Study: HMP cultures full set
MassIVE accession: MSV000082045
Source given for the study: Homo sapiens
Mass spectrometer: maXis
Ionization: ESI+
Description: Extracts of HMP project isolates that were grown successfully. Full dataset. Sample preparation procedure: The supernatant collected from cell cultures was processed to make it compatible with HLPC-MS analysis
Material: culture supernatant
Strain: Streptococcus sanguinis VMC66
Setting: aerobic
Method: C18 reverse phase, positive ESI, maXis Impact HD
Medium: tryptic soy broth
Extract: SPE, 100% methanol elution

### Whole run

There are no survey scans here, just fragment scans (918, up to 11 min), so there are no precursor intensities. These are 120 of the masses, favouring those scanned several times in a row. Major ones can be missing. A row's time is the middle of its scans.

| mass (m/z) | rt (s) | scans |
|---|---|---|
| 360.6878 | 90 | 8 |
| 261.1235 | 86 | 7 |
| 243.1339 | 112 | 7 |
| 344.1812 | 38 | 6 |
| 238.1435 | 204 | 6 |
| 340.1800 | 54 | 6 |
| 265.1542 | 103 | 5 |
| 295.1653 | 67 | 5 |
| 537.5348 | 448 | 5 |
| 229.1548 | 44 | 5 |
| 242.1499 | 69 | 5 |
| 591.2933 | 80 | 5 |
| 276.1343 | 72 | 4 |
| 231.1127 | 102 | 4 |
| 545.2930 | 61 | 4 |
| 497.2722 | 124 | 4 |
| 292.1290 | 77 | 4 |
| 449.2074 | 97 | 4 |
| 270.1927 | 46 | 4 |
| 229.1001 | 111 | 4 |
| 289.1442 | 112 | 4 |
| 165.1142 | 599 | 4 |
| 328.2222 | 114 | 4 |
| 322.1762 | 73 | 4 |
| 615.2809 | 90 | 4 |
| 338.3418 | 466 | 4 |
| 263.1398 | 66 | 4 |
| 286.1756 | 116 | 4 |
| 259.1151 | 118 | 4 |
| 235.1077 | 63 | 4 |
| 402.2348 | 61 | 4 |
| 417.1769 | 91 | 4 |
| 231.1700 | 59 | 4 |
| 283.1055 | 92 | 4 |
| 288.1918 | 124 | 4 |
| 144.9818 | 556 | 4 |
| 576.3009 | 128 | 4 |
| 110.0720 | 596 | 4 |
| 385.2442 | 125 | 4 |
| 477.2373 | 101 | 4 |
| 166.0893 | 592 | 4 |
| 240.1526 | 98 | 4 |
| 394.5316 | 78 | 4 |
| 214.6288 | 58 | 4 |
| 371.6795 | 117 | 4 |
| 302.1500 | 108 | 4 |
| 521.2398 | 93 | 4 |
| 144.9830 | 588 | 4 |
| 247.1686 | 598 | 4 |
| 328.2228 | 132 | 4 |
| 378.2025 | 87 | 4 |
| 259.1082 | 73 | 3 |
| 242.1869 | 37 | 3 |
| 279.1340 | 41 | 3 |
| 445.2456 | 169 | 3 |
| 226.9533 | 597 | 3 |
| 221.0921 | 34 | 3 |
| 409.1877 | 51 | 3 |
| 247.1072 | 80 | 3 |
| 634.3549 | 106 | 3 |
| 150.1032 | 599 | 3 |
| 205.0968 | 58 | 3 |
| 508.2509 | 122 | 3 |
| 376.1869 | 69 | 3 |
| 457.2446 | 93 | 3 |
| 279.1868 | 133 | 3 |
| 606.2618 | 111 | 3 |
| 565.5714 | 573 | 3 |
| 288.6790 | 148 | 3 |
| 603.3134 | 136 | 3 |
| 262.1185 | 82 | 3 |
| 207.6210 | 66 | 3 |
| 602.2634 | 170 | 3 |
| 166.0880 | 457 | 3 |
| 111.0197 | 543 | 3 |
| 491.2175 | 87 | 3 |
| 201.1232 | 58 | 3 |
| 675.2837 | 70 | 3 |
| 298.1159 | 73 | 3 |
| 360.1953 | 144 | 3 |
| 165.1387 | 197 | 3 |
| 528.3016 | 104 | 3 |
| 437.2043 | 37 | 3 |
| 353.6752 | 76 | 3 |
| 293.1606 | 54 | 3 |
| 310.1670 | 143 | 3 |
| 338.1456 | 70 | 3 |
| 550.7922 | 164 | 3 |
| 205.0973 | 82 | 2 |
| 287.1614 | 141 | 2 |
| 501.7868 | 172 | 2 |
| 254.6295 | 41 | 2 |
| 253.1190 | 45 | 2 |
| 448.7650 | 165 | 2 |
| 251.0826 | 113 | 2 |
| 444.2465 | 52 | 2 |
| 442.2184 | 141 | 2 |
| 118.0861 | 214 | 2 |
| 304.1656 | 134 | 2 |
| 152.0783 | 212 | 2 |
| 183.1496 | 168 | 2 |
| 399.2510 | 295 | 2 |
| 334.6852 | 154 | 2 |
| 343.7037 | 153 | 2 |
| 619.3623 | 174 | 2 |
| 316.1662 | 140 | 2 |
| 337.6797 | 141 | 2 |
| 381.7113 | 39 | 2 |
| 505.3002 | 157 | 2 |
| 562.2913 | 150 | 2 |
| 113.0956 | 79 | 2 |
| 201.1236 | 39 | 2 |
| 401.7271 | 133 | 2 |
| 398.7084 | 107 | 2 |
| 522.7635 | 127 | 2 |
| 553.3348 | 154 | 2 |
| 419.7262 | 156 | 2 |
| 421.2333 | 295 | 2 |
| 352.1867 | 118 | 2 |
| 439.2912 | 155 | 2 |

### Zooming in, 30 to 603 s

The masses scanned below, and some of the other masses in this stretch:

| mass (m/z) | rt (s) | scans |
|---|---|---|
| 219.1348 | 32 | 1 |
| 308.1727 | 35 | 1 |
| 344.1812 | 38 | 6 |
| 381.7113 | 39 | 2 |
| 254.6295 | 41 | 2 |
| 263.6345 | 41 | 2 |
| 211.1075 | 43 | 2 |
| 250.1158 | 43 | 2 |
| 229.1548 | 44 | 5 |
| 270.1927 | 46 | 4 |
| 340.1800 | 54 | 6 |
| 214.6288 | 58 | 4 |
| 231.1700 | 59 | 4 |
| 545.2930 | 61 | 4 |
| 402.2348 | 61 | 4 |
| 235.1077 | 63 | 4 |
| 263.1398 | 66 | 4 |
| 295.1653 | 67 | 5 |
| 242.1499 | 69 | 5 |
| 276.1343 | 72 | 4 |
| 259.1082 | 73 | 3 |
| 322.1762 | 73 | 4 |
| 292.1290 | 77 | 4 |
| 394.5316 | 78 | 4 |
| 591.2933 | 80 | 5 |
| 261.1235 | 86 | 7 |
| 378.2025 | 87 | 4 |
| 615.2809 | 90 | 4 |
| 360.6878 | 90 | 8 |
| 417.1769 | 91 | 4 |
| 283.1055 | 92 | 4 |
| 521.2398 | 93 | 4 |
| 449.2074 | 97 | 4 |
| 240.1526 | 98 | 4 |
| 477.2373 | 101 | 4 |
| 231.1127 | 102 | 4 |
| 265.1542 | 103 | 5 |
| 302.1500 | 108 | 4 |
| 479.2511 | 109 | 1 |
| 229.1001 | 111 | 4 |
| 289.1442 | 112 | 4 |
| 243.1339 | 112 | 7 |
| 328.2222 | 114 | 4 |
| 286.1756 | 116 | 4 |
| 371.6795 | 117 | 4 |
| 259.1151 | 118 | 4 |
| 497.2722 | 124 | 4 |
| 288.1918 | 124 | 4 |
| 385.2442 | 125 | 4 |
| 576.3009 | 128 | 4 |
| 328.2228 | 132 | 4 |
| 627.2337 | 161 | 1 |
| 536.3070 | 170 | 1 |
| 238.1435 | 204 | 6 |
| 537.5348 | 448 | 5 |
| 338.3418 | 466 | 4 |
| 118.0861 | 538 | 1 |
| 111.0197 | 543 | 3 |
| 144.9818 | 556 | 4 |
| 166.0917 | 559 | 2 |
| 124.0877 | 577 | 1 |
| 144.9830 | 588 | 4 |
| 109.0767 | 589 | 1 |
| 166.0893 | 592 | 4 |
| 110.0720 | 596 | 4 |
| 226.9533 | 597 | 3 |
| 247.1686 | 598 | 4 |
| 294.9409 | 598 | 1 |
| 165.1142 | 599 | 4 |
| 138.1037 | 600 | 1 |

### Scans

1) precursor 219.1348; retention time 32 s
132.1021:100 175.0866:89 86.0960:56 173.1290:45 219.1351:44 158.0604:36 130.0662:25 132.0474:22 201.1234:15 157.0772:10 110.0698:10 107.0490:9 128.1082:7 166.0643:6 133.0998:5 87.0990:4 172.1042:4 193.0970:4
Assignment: Tentatively Serylleucine, CC(C)CC(NC(=O)C(N)CO)C(=O)O or a related isomer (C9H18N2O4, [M+H]+). This scan alone may not settle the call. (p = 0.53).
Peak assignments:
219.1351 C9H19N2O4+ precursor
201.1234 C9H17N2O3+ (loss of H2O)
173.1290 C8H17N2O2+ (loss of CH2O2)
132.1021 C6H14NO2+ (loss of C3H5NO2)
107.0490 C7H7O+
86.0960 C5H12N+ (loss of C4H7NO4)

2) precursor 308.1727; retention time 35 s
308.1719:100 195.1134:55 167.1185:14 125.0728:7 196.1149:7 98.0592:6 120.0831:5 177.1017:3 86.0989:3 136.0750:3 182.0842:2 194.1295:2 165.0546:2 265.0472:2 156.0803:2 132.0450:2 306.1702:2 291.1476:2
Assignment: C14H22N5O3+; most likely C14H21N5O3 as [M+H]+. No structure assigned. (p = 0.78).
Peak assignments:
195.1134 C10H15N2O2+ (loss of C4H7N3O)
177.1017 C10H13N2O+ (loss of C4H9N3O2)
167.1185 C9H15N2O+ (loss of C5H7N3O2)
136.0750 C8H10NO+ (loss of C6H12N4O2)
98.0592 C5H8NO+

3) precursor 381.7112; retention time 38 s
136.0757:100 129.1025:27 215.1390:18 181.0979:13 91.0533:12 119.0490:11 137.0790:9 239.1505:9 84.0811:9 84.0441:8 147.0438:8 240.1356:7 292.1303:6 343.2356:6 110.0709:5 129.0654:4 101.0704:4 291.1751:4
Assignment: Fragments with one fitting formula: 129.1025 C6H13N2O+, 84.0811 C5H10N+, 84.0441 C4H6NO+.

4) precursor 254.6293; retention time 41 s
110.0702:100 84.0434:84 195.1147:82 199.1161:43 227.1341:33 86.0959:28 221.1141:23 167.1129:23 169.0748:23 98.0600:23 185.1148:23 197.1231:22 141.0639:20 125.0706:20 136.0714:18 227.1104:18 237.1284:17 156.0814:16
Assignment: Not annotated.

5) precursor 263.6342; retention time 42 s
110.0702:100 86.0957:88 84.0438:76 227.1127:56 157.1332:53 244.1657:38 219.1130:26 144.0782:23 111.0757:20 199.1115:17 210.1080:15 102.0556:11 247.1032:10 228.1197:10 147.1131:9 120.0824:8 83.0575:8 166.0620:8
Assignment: Unknown.

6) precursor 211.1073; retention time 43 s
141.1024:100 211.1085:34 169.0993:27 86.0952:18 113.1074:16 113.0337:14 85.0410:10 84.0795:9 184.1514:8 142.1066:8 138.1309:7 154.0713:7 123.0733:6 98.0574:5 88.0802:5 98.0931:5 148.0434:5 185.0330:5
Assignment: Composition C10H15N2O3+; not identified further. (p = 0.95). Likely class: Carboxylic acids and derivatives. This scan alone may not settle the call.
Peak assignments:
211.1085 C10H15N2O3+ precursor
141.1024 C7H13N2O+ (loss of C3H2O2)
113.1074 C6H13N2+ (loss of C4H2O3)
113.0337 C4H5N2O2+ (loss of C6H10O)
86.0952 C5H12N+ (loss of C5H3NO3)
84.0795 C5H10N+ (loss of C5H5NO3)

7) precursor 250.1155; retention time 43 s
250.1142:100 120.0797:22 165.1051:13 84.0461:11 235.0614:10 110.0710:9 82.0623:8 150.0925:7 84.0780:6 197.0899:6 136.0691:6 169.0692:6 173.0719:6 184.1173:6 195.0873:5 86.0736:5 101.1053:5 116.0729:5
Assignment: Ion formula probably C10H17N3NaO3+. This ion alone may not settle the call.

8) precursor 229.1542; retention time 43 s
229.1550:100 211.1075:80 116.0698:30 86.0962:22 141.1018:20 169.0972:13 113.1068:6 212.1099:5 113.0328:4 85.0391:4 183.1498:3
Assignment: Composition C11H21N2O3+; not identified further. (p = 0.98).
Peak assignments:
229.1550 C11H21N2O3+ precursor
169.0972 C8H13N2O2+ (loss of C3H8O)
141.1018 C7H13N2O+ (loss of C4H8O2)
116.0698 C5H10NO2+ (loss of C6H11NO)
113.1068 C6H13N2+ (loss of C5H8O3)
86.0962 C5H12N+ (loss of C6H9NO3)
85.0391 C3H5N2O+ (loss of C8H16O2)

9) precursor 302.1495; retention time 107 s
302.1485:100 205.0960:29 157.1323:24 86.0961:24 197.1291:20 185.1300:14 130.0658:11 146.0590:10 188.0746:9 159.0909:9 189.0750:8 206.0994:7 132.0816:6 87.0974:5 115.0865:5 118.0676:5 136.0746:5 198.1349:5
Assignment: C16H20N3O3+; most likely C16H19N3O3 as [M+H]+. No structure assigned. (p = 0.75).
Candidates for C16H19N3O3 [M+H]+, with the chance of each:
prolyltryptophan, O=C(O)C(Cc1c[nH]c2ccccc12)NC(=O)C1CCCN1: 0.42
other: 0.58
Peak assignments:
302.1485 C16H20N3O3+ precursor
205.0960 C11H13N2O2+ (loss of C5H7NO)
197.1291 C10H17N2O2+ (loss of C6H3NO)
159.0909 C10H11N2+ (loss of C6H9NO3)
146.0590 C9H8NO+ (loss of C7H12N2O2)
136.0746 C8H10NO+ (loss of C8H10N2O2)
132.0816 C9H10N+ (loss of C7H10N2O3)
130.0658 C9H8N+ (loss of C7H12N2O3)
115.0865 C5H11N2O+ (loss of C11H9NO2)
86.0961 C5H12N+

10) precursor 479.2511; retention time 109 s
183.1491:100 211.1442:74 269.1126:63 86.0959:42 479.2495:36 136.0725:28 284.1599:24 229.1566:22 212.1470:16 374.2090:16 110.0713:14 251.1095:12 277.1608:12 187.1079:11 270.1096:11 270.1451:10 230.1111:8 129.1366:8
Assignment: C23H35N4O7+; most likely C23H34N4O7 as [M+H]+. No structure assigned. (p = 0.95).
Candidates for C23H34N4O7 [M+H]+, with the chance of each:
CCC(C)C(NC(=O)C1CCCN1)C(=O)NC(Cc1ccc(O)cc1)C(=O)NC(CO)C(=O)O (in silico): 0.06
CC(C)CC(NC(=O)C1CCCN1)C(=O)NC(Cc1ccc(O)cc1)C(=O)NC(CO)C(=O)O (in silico): 0.04
other: 0.90
Peak assignments:
479.2495 C23H35N4O7+ precursor
374.2090 C20H28N3O4+ (loss of C3H7NO3)
284.1599 C13H22N3O4+ (loss of C10H13NO3)
270.1451 C12H20N3O4+
269.1126 C12H17N2O5+
211.1442 C11H19N2O2+
187.1079 C8H15N2O3+
183.1491 C10H19N2O+
110.0713 C5H8N3+
86.0959 C5H12N+

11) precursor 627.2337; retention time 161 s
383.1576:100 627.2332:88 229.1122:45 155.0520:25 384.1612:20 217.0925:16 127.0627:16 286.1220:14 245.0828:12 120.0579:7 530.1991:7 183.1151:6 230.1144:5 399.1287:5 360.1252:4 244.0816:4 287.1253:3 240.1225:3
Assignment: Formula only (level 4): C33H33F3N2O7, [M+H]+.
Peak assignments:
627.2332 C33H34F3N2O7+ precursor
229.1122 C14H14FN2+
217.0925 C10H12F3N2+
183.1151 C14H15+
155.0520 C5H9F2O3+

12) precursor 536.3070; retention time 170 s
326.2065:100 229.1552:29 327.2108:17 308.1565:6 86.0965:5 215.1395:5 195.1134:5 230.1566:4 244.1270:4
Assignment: C26H42N5O7+; most likely C26H41N5O7 as [M+H]+. No structure assigned. (p = 0.97). Likely class: Polypeptides.
Candidates for C26H41N5O7 [M+H]+, with the chance of each:
CCC(C)C(NC(=O)C1CCCN1C(=O)C1CCCN1C(=O)C(NC(=O)C1CCC(=O)N1)C(C)C)C(=O)O (in silico): 0.10
CC(C)CC(NC(=O)C1CCCN1C(=O)C1CCCN1C(=O)C(NC(=O)C1CCC(=O)N1)C(C)C)C(=O)O (in silico): 0.06
other: 0.84
Peak assignments:
326.2065 C16H28N3O4+
308.1565 C10H22N5O6+
229.1552 C11H21N2O3+
215.1395 C10H19N2O3+
195.1134 C10H15N2O2+
86.0965 C5H12N+

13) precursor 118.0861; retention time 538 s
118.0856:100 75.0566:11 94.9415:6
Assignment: Ion formula probably C5H12NO2+. This scan alone may not settle the call.

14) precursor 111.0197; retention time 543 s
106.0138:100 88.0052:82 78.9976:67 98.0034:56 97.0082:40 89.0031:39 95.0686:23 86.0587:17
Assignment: Ion formula probably C2H8O3P+. This scan alone may not settle the call. Some main peaks are unassigned, so the spectrum may be mixed.

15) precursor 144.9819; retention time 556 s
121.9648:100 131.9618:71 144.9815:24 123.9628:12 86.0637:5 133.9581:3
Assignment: Likely inorganic or metal-containing ion. (p = 0.80)

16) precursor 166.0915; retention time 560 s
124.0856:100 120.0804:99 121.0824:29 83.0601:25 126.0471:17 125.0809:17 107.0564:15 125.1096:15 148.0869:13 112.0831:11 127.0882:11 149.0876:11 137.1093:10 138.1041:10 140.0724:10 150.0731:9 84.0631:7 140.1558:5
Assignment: No confident match or formula.

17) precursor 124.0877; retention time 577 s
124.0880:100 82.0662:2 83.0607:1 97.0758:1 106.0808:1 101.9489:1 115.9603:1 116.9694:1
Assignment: Ion formula probably C6H10N3+. This scan alone may not settle the call.

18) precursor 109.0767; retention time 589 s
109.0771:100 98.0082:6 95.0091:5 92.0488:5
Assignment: Composition C6H9N2+; not identified further. This scan alone may not settle the call.

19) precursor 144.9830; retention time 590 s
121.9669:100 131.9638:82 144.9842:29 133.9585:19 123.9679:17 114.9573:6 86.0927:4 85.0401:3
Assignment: Likely inorganic or metal-containing ion. (p = 0.80)

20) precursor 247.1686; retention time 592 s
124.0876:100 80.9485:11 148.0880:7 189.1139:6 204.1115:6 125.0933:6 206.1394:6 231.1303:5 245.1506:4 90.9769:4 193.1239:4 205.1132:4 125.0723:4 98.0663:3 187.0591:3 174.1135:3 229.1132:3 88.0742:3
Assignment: Ion formula probably C16H23O2+. This scan alone may not settle the call. (p = 0.89)

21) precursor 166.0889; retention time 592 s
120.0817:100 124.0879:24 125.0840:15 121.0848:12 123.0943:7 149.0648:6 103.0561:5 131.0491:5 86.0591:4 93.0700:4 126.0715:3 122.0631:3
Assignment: Ion formula probably C6H16NO2S+. This scan alone may not settle the call.

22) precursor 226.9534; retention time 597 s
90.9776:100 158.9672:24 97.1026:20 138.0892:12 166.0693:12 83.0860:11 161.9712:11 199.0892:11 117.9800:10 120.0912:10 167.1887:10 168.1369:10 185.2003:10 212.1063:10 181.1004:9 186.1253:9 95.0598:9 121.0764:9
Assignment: Likely salt cluster ion. This scan alone may not settle the call. (p = 0.95)

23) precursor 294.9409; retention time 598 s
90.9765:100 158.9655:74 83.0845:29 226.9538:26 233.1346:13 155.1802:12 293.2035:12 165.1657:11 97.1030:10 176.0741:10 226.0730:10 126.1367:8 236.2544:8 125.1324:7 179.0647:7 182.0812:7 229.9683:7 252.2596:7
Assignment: Fragments with one fitting formula: 83.0845 C6H11+.

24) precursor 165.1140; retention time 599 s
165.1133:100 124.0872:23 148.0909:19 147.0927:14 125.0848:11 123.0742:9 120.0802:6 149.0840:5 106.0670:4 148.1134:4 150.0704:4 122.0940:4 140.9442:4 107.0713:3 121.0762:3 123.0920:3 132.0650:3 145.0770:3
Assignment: Composition C8H13N4+; not identified further. This scan alone may not settle the call.

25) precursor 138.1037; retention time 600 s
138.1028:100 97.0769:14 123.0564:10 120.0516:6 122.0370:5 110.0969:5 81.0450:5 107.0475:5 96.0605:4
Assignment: Ion formula probably C7H12N3+. This scan alone may not settle the call.

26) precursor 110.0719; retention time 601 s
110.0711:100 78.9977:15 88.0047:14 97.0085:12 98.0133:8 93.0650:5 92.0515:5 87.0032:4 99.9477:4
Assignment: Composition C5H8N3+; not identified further. This scan alone may not settle the call.

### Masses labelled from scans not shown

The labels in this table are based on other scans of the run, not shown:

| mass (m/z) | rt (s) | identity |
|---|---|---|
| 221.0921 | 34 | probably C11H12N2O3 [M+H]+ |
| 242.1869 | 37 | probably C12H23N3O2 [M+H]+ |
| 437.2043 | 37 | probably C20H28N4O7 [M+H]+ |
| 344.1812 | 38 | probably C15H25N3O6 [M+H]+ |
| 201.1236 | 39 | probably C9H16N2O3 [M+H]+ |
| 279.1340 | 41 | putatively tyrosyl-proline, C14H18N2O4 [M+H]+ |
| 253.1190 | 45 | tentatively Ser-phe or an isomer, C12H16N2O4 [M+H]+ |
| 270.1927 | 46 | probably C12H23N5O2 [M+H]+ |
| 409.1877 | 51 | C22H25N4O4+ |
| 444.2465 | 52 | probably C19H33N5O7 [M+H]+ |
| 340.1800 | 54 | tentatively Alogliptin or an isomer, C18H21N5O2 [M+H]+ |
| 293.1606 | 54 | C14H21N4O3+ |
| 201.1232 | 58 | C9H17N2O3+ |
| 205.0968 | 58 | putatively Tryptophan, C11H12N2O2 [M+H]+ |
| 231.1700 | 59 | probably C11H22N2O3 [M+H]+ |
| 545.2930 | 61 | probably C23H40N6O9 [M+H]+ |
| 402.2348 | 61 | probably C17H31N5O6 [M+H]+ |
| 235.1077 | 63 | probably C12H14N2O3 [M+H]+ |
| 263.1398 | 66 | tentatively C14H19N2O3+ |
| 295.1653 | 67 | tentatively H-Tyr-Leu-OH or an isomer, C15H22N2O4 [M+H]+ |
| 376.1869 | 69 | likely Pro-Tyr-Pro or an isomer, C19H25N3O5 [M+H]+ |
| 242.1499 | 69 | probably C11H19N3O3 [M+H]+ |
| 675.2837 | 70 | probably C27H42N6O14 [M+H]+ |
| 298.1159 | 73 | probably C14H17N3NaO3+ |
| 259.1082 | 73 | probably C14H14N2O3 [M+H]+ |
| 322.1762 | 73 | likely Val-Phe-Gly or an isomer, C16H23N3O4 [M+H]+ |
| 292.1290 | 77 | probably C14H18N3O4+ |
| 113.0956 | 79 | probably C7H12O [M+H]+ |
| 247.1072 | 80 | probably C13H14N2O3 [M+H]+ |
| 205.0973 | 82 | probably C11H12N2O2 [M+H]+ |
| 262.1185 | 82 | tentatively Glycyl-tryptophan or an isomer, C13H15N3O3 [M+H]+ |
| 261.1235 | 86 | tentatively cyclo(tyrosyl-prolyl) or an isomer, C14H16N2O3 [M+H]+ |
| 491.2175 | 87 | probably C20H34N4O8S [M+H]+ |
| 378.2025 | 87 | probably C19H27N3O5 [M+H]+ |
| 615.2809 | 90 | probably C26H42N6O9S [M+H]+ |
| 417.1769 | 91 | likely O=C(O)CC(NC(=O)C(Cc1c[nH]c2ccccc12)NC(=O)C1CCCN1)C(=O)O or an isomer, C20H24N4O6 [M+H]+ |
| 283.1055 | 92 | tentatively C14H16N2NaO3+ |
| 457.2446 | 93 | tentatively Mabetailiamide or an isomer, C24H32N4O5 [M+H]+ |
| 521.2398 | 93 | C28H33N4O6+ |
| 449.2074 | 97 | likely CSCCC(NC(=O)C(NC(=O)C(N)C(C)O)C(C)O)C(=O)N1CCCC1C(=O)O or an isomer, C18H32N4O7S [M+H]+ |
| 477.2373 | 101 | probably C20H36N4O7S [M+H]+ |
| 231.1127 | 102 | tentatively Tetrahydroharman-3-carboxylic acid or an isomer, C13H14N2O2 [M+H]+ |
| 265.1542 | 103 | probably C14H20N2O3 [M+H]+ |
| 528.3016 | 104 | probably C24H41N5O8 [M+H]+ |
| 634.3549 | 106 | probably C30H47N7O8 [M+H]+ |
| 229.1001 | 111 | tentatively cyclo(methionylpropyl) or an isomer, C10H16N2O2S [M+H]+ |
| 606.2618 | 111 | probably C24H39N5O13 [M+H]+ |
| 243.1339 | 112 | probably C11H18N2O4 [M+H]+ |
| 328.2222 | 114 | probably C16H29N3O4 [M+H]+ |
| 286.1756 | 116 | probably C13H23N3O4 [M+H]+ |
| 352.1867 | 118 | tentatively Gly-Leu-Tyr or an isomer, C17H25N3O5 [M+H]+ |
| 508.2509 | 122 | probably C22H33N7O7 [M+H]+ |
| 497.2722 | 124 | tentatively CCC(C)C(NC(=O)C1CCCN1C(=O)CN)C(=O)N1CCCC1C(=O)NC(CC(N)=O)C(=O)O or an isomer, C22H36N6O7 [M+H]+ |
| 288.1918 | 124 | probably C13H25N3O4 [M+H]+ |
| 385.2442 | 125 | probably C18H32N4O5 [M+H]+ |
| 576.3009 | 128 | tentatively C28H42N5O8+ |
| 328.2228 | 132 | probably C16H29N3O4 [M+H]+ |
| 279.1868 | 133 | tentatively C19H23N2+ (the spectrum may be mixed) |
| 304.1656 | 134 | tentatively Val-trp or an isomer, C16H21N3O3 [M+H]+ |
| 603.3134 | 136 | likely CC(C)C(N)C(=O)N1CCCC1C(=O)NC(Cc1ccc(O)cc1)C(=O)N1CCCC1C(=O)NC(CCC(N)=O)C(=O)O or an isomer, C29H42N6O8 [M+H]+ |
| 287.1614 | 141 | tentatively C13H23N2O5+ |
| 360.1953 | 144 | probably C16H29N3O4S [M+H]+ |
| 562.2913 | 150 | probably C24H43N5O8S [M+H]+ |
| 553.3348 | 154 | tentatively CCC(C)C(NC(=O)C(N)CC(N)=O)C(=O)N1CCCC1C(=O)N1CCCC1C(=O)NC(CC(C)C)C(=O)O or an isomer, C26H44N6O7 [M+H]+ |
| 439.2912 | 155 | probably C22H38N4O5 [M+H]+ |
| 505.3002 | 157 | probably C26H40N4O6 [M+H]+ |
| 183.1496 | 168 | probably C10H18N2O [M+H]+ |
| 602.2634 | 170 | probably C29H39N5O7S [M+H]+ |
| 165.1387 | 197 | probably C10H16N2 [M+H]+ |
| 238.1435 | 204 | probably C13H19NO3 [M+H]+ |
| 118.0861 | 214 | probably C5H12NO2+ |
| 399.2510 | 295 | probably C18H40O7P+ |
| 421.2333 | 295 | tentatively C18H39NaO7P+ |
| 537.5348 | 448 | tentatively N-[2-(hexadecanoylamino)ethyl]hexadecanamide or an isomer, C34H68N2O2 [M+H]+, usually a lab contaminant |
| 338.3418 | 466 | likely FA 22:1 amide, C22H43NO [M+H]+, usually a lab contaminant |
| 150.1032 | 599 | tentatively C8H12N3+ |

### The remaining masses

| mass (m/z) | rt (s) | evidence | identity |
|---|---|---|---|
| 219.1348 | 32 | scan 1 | tentatively Serylleucine or an isomer, C9H18N2O4 [M+H]+ |
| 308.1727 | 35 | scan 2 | probably C14H21N5O3 [M+H]+ |
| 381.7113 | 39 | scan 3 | unlabelled |
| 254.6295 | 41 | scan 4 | unlabelled |
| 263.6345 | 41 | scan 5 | unlabelled |
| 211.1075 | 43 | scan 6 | probably C10H15N2O3+ |
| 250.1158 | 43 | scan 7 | tentatively C10H17N3NaO3+ |
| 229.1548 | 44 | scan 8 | C11H21N2O3+ |
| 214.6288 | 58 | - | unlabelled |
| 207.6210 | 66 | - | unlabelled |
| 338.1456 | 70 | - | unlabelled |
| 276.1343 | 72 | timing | probably [M+NH4]+ of the molecule that gives 259.1082 (C14H14N2O3) |
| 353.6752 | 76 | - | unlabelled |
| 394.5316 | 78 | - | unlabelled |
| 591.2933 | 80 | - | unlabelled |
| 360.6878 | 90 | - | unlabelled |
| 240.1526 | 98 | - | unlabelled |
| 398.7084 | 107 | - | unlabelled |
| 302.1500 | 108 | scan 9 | probably C16H19N3O3 [M+H]+ |
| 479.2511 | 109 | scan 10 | probably C23H34N4O7 [M+H]+ |
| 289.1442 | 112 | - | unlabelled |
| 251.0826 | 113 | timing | probably [M+Na]+ of the molecule that gives 229.1001 (tentatively cyclo(methionylpropyl) or an isomer) |
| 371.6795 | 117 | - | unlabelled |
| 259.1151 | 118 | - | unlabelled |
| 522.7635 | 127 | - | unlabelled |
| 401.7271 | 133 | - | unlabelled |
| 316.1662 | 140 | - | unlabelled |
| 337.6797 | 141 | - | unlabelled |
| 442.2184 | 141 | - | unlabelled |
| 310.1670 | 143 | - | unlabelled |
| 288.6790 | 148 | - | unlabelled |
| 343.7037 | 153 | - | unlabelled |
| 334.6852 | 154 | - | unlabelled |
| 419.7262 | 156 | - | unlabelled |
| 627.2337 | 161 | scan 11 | probably C33H33F3N2O7 [M+H]+ |
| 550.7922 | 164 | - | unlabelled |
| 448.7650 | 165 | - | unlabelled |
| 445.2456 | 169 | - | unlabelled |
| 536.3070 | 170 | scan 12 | probably C26H41N5O7 [M+H]+ |
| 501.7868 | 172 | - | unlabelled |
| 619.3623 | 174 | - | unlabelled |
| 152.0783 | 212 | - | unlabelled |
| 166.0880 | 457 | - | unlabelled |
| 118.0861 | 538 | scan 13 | tentatively C5H12NO2+ |
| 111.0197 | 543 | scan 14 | tentatively C2H8O3P+ (the spectrum may be mixed) |
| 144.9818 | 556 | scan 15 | probably an inorganic or metal-containing ion |
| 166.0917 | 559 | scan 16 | unlabelled |
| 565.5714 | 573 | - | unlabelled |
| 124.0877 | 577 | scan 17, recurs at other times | tentatively C6H10N3+ (perhaps background, or a peak's tail) |
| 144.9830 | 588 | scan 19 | probably an inorganic or metal-containing ion |
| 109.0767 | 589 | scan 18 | probably C6H9N2+ |
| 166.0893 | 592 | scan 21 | tentatively C6H16NO2S+ |
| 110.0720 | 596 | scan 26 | probably C5H8N3+ |
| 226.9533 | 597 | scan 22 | probably a salt cluster ion |
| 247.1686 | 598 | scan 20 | tentatively C16H23O2+ |
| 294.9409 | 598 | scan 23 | unlabelled |
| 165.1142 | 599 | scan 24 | probably C8H13N4+ |
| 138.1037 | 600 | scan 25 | tentatively C7H12N3+ |

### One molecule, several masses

- At 73 s, 2 masses probably come from one molecule, C14H14N2O3: 259.1082 [M+H]+ and 276.1343 [M+NH4]+.
- At 111 s, 2 masses probably come from one molecule, tentatively cyclo(methionylpropyl) or an isomer (C10H16N2O2S): 229.1001 [M+H]+ and 251.0826 [M+Na]+.